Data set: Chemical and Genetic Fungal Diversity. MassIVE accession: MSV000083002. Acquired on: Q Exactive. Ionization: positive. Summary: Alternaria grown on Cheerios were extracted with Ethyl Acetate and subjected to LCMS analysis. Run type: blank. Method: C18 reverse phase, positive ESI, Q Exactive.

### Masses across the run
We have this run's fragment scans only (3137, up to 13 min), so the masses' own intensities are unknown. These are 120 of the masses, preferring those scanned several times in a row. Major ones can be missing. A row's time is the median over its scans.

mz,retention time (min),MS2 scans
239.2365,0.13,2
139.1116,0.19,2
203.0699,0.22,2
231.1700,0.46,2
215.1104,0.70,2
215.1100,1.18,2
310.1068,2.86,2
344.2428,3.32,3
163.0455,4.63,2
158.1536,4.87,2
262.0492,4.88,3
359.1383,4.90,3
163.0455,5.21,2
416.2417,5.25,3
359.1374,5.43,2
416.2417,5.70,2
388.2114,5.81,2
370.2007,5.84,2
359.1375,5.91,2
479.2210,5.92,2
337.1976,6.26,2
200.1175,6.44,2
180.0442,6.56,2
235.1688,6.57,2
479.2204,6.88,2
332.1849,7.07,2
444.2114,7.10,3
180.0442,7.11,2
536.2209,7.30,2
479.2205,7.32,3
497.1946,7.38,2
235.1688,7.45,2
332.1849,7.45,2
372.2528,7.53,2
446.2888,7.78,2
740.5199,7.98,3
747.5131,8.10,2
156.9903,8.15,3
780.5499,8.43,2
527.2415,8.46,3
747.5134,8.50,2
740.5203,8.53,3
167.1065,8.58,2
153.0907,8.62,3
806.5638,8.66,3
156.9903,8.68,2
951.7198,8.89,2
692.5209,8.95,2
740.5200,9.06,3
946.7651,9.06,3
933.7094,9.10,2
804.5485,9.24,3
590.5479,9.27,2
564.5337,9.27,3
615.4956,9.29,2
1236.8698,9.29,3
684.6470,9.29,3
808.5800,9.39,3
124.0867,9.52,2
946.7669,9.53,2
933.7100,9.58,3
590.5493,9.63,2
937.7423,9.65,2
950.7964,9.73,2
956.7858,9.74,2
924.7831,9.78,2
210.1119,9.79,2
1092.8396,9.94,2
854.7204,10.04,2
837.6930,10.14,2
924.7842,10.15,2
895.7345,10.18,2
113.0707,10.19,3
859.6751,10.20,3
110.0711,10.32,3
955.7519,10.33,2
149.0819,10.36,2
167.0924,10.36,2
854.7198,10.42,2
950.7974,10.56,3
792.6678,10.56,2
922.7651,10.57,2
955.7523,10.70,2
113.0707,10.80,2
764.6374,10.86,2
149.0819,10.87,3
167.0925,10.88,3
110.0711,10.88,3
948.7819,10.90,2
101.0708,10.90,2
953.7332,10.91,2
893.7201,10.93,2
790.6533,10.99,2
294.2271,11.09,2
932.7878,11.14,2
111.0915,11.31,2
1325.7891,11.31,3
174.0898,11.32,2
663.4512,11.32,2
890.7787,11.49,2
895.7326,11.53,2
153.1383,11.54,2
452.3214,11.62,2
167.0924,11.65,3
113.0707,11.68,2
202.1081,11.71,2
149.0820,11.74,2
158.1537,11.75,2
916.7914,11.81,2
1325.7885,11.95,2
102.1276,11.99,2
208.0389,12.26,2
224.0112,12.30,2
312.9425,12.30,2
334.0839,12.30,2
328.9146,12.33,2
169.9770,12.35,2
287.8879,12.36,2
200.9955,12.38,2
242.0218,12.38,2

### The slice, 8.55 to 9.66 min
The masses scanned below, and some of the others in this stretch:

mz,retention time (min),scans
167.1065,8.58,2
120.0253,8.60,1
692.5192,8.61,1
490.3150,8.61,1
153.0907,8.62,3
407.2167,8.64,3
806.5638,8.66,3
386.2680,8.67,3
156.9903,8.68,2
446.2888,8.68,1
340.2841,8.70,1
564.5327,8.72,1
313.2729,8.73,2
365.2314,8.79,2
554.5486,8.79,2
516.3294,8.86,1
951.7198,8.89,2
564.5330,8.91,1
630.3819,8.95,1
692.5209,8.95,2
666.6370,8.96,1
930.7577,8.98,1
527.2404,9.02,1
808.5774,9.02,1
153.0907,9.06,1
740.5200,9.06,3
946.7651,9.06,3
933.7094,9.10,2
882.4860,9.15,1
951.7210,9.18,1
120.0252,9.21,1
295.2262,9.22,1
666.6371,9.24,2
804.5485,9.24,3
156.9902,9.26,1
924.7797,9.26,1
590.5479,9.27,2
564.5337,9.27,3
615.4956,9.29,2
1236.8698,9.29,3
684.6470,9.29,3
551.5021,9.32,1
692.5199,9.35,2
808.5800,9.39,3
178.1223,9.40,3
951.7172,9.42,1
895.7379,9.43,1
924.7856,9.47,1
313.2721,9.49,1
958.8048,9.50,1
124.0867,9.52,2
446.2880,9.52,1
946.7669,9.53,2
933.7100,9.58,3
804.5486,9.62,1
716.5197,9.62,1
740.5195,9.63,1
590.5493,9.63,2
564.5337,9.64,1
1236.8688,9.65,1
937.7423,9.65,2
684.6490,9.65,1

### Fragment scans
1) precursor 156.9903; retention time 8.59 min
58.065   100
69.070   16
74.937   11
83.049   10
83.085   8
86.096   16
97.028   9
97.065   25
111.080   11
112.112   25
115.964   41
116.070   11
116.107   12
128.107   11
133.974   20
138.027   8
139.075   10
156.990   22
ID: No formula scored well. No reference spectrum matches.

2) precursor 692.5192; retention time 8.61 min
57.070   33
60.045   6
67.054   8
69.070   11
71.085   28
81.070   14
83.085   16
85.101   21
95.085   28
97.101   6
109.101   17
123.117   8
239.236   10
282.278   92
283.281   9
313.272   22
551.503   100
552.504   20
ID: PE 32:0, C37H74NO8P, [M+H]+; phosphatidylethanolamine by its class-specific fragments.
Annotated peaks: 551.503 C35H67O4+ | 313.272 C19H37O3+ | 282.278 C18H36NO+ | 239.236 C16H31O+ | 123.117 C9H15+ | 109.101 C8H13+ | 97.101 C7H13+ | 95.085 C7H11+ | 85.101 C6H13+ | 83.085 C6H11+ | 81.070 C6H9+ | 71.085 C5H11+ | 69.070 C5H9+ | 67.054 C5H7+ | 60.045 C2H6NO+ | 57.070 C4H9+

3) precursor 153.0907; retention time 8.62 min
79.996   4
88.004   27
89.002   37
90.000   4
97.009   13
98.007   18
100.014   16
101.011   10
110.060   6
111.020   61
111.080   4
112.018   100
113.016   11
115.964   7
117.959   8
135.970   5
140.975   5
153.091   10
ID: Ion formula C9H13O2+; adduct and structure open. This scan alone may not settle the call. Much of the strong signal is not assigned to this ion.

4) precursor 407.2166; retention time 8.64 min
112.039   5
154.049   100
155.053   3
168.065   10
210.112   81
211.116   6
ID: Small ions: 168.065 C8H10NO3+, 154.049 C7H8NO3+. No formula scored well. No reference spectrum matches.

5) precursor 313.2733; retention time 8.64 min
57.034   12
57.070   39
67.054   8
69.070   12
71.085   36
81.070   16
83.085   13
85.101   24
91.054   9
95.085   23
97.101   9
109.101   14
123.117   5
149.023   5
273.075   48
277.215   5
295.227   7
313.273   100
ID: Ion formula C19H37O3+; adduct and structure open. Estimated probability 1.00.
Annotated peaks: 313.273 precursor | 123.117 C9H15+ | 109.101 C8H13+ | 97.101 C7H13+ | 95.085 C7H11+ | 91.054 C7H7+ | 85.101 C6H13+ | 83.085 C6H11+ | 81.070 C6H9+ | 71.085 C5H11+ | 69.070 C5H9+ | 67.054 C5H7+ | 57.070 C4H9+ | 57.034 C3H5O+

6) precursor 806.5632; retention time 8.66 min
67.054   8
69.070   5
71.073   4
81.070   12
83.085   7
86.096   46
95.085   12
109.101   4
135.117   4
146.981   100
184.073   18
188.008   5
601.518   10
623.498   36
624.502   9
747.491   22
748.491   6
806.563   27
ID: Likely formula C44H82NO8P ([M+Na]+, ion C44H82NNaO8P+). Estimated probability 0.84. Likely class: Glycerophospholipids.
Annotated peaks: 806.563 precursor | 747.491 C41H73NaO8P+ loss of C3H9N | 601.518 C39H69O4+ | 188.008 C4H8NNaO4P+ | 146.981 C2H5NaO4P+ | 109.101 C8H13+ | 95.085 C7H11+ | 86.096 C5H12N+ | 83.085 C6H11+ | 81.070 C6H9+ | 69.070 C5H9+ | 67.054 C5H7+

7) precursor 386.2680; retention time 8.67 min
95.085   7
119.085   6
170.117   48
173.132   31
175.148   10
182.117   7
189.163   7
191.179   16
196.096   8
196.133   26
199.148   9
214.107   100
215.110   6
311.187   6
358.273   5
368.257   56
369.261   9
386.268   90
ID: Likely formula C24H35NO3 ([M+H]+, ion C24H36NO3+). Estimated probability 0.92.
Annotated peaks: 386.268 precursor | 368.257 C24H34NO2+ loss of H2O | 358.273 C23H36NO2+ loss of CO | 199.148 C15H19+ | 196.133 C11H18NO2+ | 196.096 C10H14NO3+ | 191.179 C14H23+ | 189.163 C14H21+ | 182.117 C10H16NO2+ | 175.148 C13H19+ | 173.132 C13H17+ | 170.117 C9H16NO2+ | 119.085 C9H11+ | 95.085 C7H11+

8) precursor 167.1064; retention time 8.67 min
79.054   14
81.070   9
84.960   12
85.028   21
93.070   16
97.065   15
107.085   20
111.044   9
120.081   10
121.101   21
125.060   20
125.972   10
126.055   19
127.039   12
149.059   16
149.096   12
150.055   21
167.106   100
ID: Mass differences fit H2O to 149.096, C3H6 to 125.060, CH2O2 to 121.101, C2H4O2 to 107.085. Small ions: 149.096 C10H13O+, 125.060 C7H9O2+, 121.101 C9H13+, 120.081 C8H10N+, 111.044 C6H7O2+, 107.085 C8H11+, 97.065 C6H9O+, 93.070 C7H9+, 85.028 C4H5O2+, 81.070 C6H9+, 79.054 C6H7+. Commonly read as 120.081 (phenylalanine immonium), though other structures fit. No formula scored well. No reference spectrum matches.

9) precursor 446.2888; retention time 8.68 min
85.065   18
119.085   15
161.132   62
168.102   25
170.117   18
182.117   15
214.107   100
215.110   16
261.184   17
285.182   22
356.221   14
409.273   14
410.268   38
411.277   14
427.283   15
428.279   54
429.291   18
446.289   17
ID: Ion formula C26H40NO5+; adduct and structure open. Estimated probability 1.00.
Annotated peaks: 446.289 precursor | 428.279 C26H38NO4+ loss of H2O | 411.277 C26H37NO3+• | 410.268 C26H36NO3+ loss of 2 H2O | 356.221 C22H30NO3+ loss of C4H10O2 | 261.184 C17H25O2+ | 214.107 C10H16NO4+ | 182.117 C10H16NO2+ | 170.117 C9H16NO2+ | 168.102 C9H14NO2+ | 161.132 C12H17+ | 119.085 C9H11+ | 85.065 C5H9O+

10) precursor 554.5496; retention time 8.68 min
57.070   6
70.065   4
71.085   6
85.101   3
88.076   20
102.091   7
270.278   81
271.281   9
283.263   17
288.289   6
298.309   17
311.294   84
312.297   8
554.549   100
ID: Ion formula C35H72NO3+; adduct and structure open. Estimated probability 0.99.
Annotated peaks: 554.549 precursor | 311.294 C20H39O2+ | 298.309 C19H40NO+ | 288.289 C17H38NO2+ | 283.263 C18H35O2+ | 270.278 C17H36NO+ | 71.085 C5H11+ | 57.070 C4H9+

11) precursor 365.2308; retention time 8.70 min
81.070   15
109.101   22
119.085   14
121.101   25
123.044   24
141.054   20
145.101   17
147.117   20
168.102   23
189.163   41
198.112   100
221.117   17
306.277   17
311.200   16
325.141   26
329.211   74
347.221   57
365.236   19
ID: Likely formula C21H32O5 ([M+H]+, ion C21H33O5+). Estimated probability 0.95.
Annotated peaks: 365.236 precursor | 347.221 C21H31O4+ loss of H2O | 329.211 C21H29O3+ loss of 2 H2O | 311.200 C21H27O2+ loss of 3 H2O | 221.117 C13H17O3+ | 189.163 C14H21+ | 147.117 C11H15+ | 145.101 C11H13+ | 141.054 C7H9O3+ | 123.044 C7H7O2+ | 121.101 C9H13+ | 119.085 C9H11+ | 109.101 C8H13+ | 81.070 C6H9+

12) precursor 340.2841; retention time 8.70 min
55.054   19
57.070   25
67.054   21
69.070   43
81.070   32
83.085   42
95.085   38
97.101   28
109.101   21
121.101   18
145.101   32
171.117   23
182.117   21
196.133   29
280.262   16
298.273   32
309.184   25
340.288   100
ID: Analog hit: 3-hydroxystearic acid | CCCCCCCCCCCCCCCC(O)CC(=O)O | [M+H-H2O]+ | delta +57.0215 | +C2H3NO. That gives C20H38NO3+. The link is tentative.
Annotated peaks: 340.288 precursor | 196.133 C11H18NO2+ | 182.117 C10H16NO2+ | 171.117 C13H15+ | 121.101 C9H13+ | 109.101 C8H13+ | 97.101 C7H13+ | 95.085 C7H11+ | 83.085 C6H11+ | 81.070 C6H9+ | 69.070 C5H9+ | 67.054 C5H7+ | 57.070 C4H9+ | 55.054 C4H7+

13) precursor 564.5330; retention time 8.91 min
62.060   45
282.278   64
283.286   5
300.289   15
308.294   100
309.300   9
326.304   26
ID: Likely formula C36H69NO3 ([M+H]+, ion C36H70NO3+). Estimated probability 0.92. Likely class: Fatty Acyls.
Structure candidates for C36H69NO3 [M+H]+, most likely first: N-hexadecanoyl-N-(2-hydroxyethyl)octadec-9-enamide, CCCCCCCCC=CCCCCCCCC(=O)N(CCO)C(=O)CCCCCCCCCCCCCCC (0.19) | CCCCCCCCC=CCCCCCCCC(=O)NCCOC(=O)CCCCCCCCCCCCCCC (in silico) (0.10) | CCCCCCCCC=CCCCCCCCC(=O)OCCNC(=O)CCCCCCCCCCCCCCC (in silico) (0.07) | not listed (0.64)
Annotated peaks: 326.304 C20H40NO2+ | 308.294 C20H38NO+ | 300.289 C18H38NO2+ | 282.278 C18H36NO+ | 62.060 C2H8NO+

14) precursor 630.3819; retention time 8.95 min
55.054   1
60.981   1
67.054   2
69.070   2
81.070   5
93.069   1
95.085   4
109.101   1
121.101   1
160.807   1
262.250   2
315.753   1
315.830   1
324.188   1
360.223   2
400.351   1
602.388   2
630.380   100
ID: Likely formula C31H53N5O7 ([M+Na]+, ion C31H53N5NaO7+). Estimated probability 0.93. Likely class: Peptidomimetics. This ion alone may not settle the call.
Annotated peaks: 630.380 precursor | 602.388 C30H53N5NaO6+ loss of CO | 360.223 C15H30N5O5+ | 324.188 C14H27N3NaO4+ | 262.250 C16H33NNa+ | 121.101 C9H13+ | 109.101 C8H13+ | 95.085 C7H11+ | 93.069 C7H9+ | 81.070 C6H9+ | 69.070 C5H9+ | 67.054 C5H7+ | 55.054 C4H7+

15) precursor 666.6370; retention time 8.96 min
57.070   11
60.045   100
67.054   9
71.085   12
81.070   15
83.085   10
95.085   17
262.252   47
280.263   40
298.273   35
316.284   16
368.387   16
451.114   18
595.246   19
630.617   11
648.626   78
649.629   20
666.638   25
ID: Likely formula C42H83NO4 ([M+H]+, ion C42H84NO4+). Estimated probability 0.98.
Annotated peaks: 666.638 precursor | 648.626 C42H82NO3+ loss of H2O | 630.617 C42H80NO2+ loss of 2 H2O | 368.387 C24H50NO+ | 316.284 C18H38NO3+ | 298.273 C18H36NO2+ | 280.263 C18H34NO+ | 262.252 C18H32N+ | 95.085 C7H11+ | 83.085 C6H11+ | 81.070 C6H9+ | 71.085 C5H11+ | 67.054 C5H7+ | 60.045 C2H6NO+ | 57.070 C4H9+

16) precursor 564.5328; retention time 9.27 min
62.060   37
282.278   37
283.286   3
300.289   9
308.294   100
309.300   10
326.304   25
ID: Likely formula C36H69NO3 ([M+H]+, ion C36H70NO3+). Estimated probability 0.92. Likely class: Fatty Acyls.
Structure candidates for C36H69NO3 [M+H]+, most likely first: N-hexadecanoyl-N-(2-hydroxyethyl)octadec-9-enamide, CCCCCCCCC=CCCCCCCCC(=O)N(CCO)C(=O)CCCCCCCCCCCCCCC (0.19) | CCCCCCCCC=CCCCCCCCC(=O)NCCOC(=O)CCCCCCCCCCCCCCC (in silico) (0.10) | CCCCCCCCC=CCCCCCCCC(=O)OCCNC(=O)CCCCCCCCCCCCCCC (in silico) (0.07) | not listed (0.64)
Annotated peaks: 326.304 C20H40NO2+ | 308.294 C20H38NO+ | 300.289 C18H38NO2+ | 282.278 C18H36NO+ | 62.060 C2H8NO+

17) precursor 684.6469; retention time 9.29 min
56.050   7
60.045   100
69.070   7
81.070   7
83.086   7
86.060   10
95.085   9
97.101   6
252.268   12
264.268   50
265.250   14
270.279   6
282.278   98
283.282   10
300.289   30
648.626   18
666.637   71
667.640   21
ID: Likely formula C42H85NO5 ([M+H]+, ion C42H86NO5+). Estimated probability 0.99. Likely class: Sphingolipids.
Annotated peaks: 666.637 C42H84NO4+ loss of H2O | 648.626 C42H82NO3+ loss of 2 H2O | 300.289 C18H38NO2+ | 282.278 C18H36NO+ | 270.279 C17H36NO+ | 264.268 C18H34N+ | 252.268 C17H34N+ | 97.101 C7H13+ | 95.085 C7H11+ | 86.060 C4H8NO+ | 83.086 C6H11+ | 81.070 C6H9+ | 69.070 C5H9+ | 60.045 C2H6NO+ | 56.050 C3H6N+

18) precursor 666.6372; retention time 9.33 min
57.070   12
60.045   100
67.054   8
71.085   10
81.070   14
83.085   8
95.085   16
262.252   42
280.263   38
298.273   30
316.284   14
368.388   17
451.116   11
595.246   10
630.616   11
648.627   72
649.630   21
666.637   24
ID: Ion formula C42H84NO4+; adduct and structure open. Estimated probability 1.00. Likely class: Sphingolipids.
Annotated peaks: 666.637 precursor | 648.627 C42H82NO3+ loss of H2O | 630.616 C42H80NO2+ loss of 2 H2O | 368.388 C24H50NO+ | 316.284 C18H38NO3+ | 298.273 C18H36NO2+ | 280.263 C18H34NO+ | 262.252 C18H32N+ | 95.085 C7H11+ | 83.085 C6H11+ | 81.070 C6H9+ | 71.085 C5H11+ | 67.054 C5H7+ | 60.045 C2H6NO+ | 57.070 C4H9+

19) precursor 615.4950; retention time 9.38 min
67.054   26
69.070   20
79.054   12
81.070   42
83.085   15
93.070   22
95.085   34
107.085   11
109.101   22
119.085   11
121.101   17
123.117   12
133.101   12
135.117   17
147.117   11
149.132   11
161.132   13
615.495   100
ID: Ion formula C39H67O5+; adduct and structure open. Estimated probability 0.99. Likely class: Glycerolipids.
Annotated peaks: 615.495 precursor | 161.132 C12H17+ | 149.132 C11H17+ | 147.117 C11H15+ | 135.117 C10H15+ | 133.101 C10H13+ | 123.117 C9H15+ | 121.101 C9H13+ | 119.085 C9H11+ | 109.101 C8H13+ | 107.085 C8H11+ | 95.085 C7H11+ | 93.070 C7H9+ | 83.085 C6H11+ | 81.070 C6H9+ | 79.054 C6H7+ | 69.070 C5H9+ | 67.054 C5H7+

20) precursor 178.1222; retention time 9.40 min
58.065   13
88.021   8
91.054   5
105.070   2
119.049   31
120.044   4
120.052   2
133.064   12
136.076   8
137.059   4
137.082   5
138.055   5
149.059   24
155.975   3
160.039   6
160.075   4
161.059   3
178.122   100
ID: Ion formula C11H16NO+; adduct and structure open. Estimated probability 0.96.
Structure candidates for C11H16NO [M]+, most likely first: (2-formylphenyl)methyl-trimethylazanium, C[N+](C)(C)Cc1ccccc1C=O (0.25) | trimethyl(phenacyl)azanium, C[N+](C)(C)CC(=O)c1ccccc1 (0.04) | (3-formylphenyl)methyl-trimethylazanium, C[N+](C)(C)Cc1cccc(C=O)c1 (0.03) | not listed (0.68)
Annotated peaks: 178.122 precursor | 136.076 C8H10NO+ loss of C3H6 | 133.064 C9H9O+ loss of C2H7N | 120.044 C7H6NO+ loss of C4H10 | 119.049 C8H7O+ loss of C3H9N | 105.070 C8H9+ loss of C3H7NO | 91.054 C7H7+ loss of C4H9NO | 58.065 C3H8N+

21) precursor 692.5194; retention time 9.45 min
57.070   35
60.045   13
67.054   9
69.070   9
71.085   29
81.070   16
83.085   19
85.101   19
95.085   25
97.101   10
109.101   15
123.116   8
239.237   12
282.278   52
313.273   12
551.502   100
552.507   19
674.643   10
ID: Level 3: PE 32:0 | C37H74NO8P | [M+H]+.
Annotated peaks: 551.502 C35H67O4+ | 313.273 C19H37O3+ | 282.278 C18H36NO+ | 239.237 C16H31O+ | 123.116 C9H15+ | 109.101 C8H13+ | 97.101 C7H13+ | 95.085 C7H11+ | 85.101 C6H13+ | 83.085 C6H11+ | 81.070 C6H9+ | 71.085 C5H11+ | 69.070 C5H9+ | 67.054 C5H7+ | 60.045 C2H6NO+ | 57.070 C4H9+

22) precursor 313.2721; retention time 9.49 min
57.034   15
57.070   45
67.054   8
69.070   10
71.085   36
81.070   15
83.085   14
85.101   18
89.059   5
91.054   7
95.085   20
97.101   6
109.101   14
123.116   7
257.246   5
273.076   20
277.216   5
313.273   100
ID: Ion formula C19H37O3+; adduct and structure open. Estimated probability 1.00.
Annotated peaks: 313.273 precursor | 257.246 C16H33O2+ loss of C3H4O | 123.116 C9H15+ | 109.101 C8H13+ | 97.101 C7H13+ | 95.085 C7H11+ | 91.054 C7H7+ | 85.101 C6H13+ | 83.085 C6H11+ | 81.070 C6H9+ | 71.085 C5H11+ | 69.070 C5H9+ | 67.054 C5H7+ | 57.070 C4H9+ | 57.034 C3H5O+

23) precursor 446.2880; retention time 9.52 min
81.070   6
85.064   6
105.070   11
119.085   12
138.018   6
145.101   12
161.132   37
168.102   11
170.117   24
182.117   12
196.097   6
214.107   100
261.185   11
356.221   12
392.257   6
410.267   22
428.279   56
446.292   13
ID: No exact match. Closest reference: a known compound, CCC(C)c1c(O)c(C(=O)C2C3C(C)CC(C)CC3C=CC2C2(C)OC2C)c(O)n1C ([M+H]+ 430.2952), shifted by +15.9949 (+O). Likely C26H39NO5, observed as [M+H]+. The scaffold is a hypothesis.
Annotated peaks: 446.292 precursor | 428.279 C26H38NO4+ loss of H2O | 410.267 C26H36NO3+ loss of 2 H2O | 356.221 C22H30NO3+ loss of C4H10O2 | 261.185 C17H25O2+ | 214.107 C10H16NO4+ | 196.097 C10H14NO3+ | 182.117 C10H16NO2+ | 170.117 C9H16NO2+ | 168.102 C9H14NO2+ | 161.132 C12H17+ | 145.101 C11H13+ | 119.085 C9H11+ | 105.070 C8H9+ | 85.064 C5H9O+ | 81.070 C6H9+

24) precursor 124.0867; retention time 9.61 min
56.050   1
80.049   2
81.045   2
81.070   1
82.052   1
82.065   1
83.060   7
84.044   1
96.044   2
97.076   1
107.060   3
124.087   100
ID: Ion formula C6H10N3+; adduct and structure open. Estimated probability 1.00. Likely class: Diazines.
Annotated peaks: 124.087 precursor | 107.060 C6H7N2+ loss of NH3 | 97.076 C5H9N2+ loss of HCN | 83.060 C4H7N2+ loss of C2H3N | 82.065 C5H8N+ loss of CH2N2 | 81.045 C4H5N2+ loss of C2H5N | 80.049 C5H6N+ loss of CH4N2 | 56.050 C3H6N+ loss of C3H4N2

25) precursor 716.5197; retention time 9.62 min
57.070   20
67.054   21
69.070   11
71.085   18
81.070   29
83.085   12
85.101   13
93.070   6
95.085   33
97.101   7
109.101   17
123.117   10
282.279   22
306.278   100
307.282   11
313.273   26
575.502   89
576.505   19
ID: Lipid: PE 34:2 (C39H74NO8P, [M+H]+).
Annotated peaks: 575.502 C37H67O4+ | 313.273 C19H37O3+ | 306.278 C20H36NO+ | 282.279 C18H36NO+ | 123.117 C9H15+ | 109.101 C8H13+ | 97.101 C7H13+ | 95.085 C7H11+ | 93.070 C7H9+ | 85.101 C6H13+ | 83.085 C6H11+ | 81.070 C6H9+ | 71.085 C5H11+ | 69.070 C5H9+ | 67.054 C5H7+ | 57.070 C4H9+

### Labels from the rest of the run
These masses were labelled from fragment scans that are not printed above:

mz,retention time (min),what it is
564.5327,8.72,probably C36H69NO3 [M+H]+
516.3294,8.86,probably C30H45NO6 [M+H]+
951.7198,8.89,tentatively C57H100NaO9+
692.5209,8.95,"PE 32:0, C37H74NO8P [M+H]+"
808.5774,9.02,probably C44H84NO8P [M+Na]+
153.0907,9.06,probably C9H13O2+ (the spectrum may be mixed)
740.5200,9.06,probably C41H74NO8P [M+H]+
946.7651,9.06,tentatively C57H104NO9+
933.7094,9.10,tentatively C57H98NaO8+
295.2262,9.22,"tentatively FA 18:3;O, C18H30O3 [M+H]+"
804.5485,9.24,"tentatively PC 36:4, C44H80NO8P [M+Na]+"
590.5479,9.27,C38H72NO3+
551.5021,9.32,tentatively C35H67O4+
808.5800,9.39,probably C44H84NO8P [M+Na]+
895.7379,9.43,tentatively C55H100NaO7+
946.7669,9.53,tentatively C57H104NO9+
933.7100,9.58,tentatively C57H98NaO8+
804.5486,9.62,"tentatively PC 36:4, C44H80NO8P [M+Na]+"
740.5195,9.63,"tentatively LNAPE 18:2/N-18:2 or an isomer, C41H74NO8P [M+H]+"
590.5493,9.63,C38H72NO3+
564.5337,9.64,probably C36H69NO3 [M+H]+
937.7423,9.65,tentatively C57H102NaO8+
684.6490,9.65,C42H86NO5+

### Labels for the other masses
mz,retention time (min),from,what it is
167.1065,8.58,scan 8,unlabelled
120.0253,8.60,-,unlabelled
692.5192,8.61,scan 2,"PE 32:0, C37H74NO8P [M+H]+"
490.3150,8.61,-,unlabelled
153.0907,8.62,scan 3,probably C9H13O2+ (the spectrum may be mixed)
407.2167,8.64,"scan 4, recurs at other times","unlabelled (perhaps background, or a peak's tail)"
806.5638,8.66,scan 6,probably C44H82NO8P [M+Na]+
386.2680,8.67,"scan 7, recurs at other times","probably C24H35NO3 [M+H]+ (perhaps background, or a peak's tail)"
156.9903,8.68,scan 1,unlabelled
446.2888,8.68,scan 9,C26H40NO5+
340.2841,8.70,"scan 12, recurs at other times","C20H38NO3+ (perhaps background, or a peak's tail)"
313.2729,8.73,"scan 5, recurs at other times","C19H37O3+ (perhaps background, or a peak's tail)"
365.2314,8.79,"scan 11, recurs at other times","probably C21H32O5 [M+H]+ (perhaps background, or a peak's tail)"
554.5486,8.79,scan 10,C35H72NO3+
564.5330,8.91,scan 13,probably C36H69NO3 [M+H]+
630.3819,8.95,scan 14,probably C31H53N5O7 [M+Na]+
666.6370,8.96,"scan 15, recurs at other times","probably C42H83NO4 [M+H]+ (perhaps background, or a peak's tail)"
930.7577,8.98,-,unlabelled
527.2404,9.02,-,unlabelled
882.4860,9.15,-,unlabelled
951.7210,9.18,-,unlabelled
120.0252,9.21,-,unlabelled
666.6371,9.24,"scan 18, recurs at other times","C42H84NO4+ (perhaps background, or a peak's tail)"
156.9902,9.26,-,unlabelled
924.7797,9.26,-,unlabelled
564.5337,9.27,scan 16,probably C36H69NO3 [M+H]+
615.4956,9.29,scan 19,C39H67O5+
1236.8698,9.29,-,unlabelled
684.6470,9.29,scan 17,probably C42H85NO5 [M+H]+
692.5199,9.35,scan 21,"PE 32:0, C37H74NO8P [M+H]+"
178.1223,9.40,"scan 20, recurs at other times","C11H16NO+ (perhaps background, or a peak's tail)"
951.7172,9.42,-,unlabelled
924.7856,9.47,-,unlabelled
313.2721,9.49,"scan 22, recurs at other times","C19H37O3+ (perhaps background, or a peak's tail)"
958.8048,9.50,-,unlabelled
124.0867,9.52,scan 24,C6H10N3+
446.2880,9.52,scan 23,probably C26H39NO5 [M+H]+
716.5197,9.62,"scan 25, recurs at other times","PE 34:2, C39H74NO8P [M+H]+ (perhaps background, or a peak's tail)"
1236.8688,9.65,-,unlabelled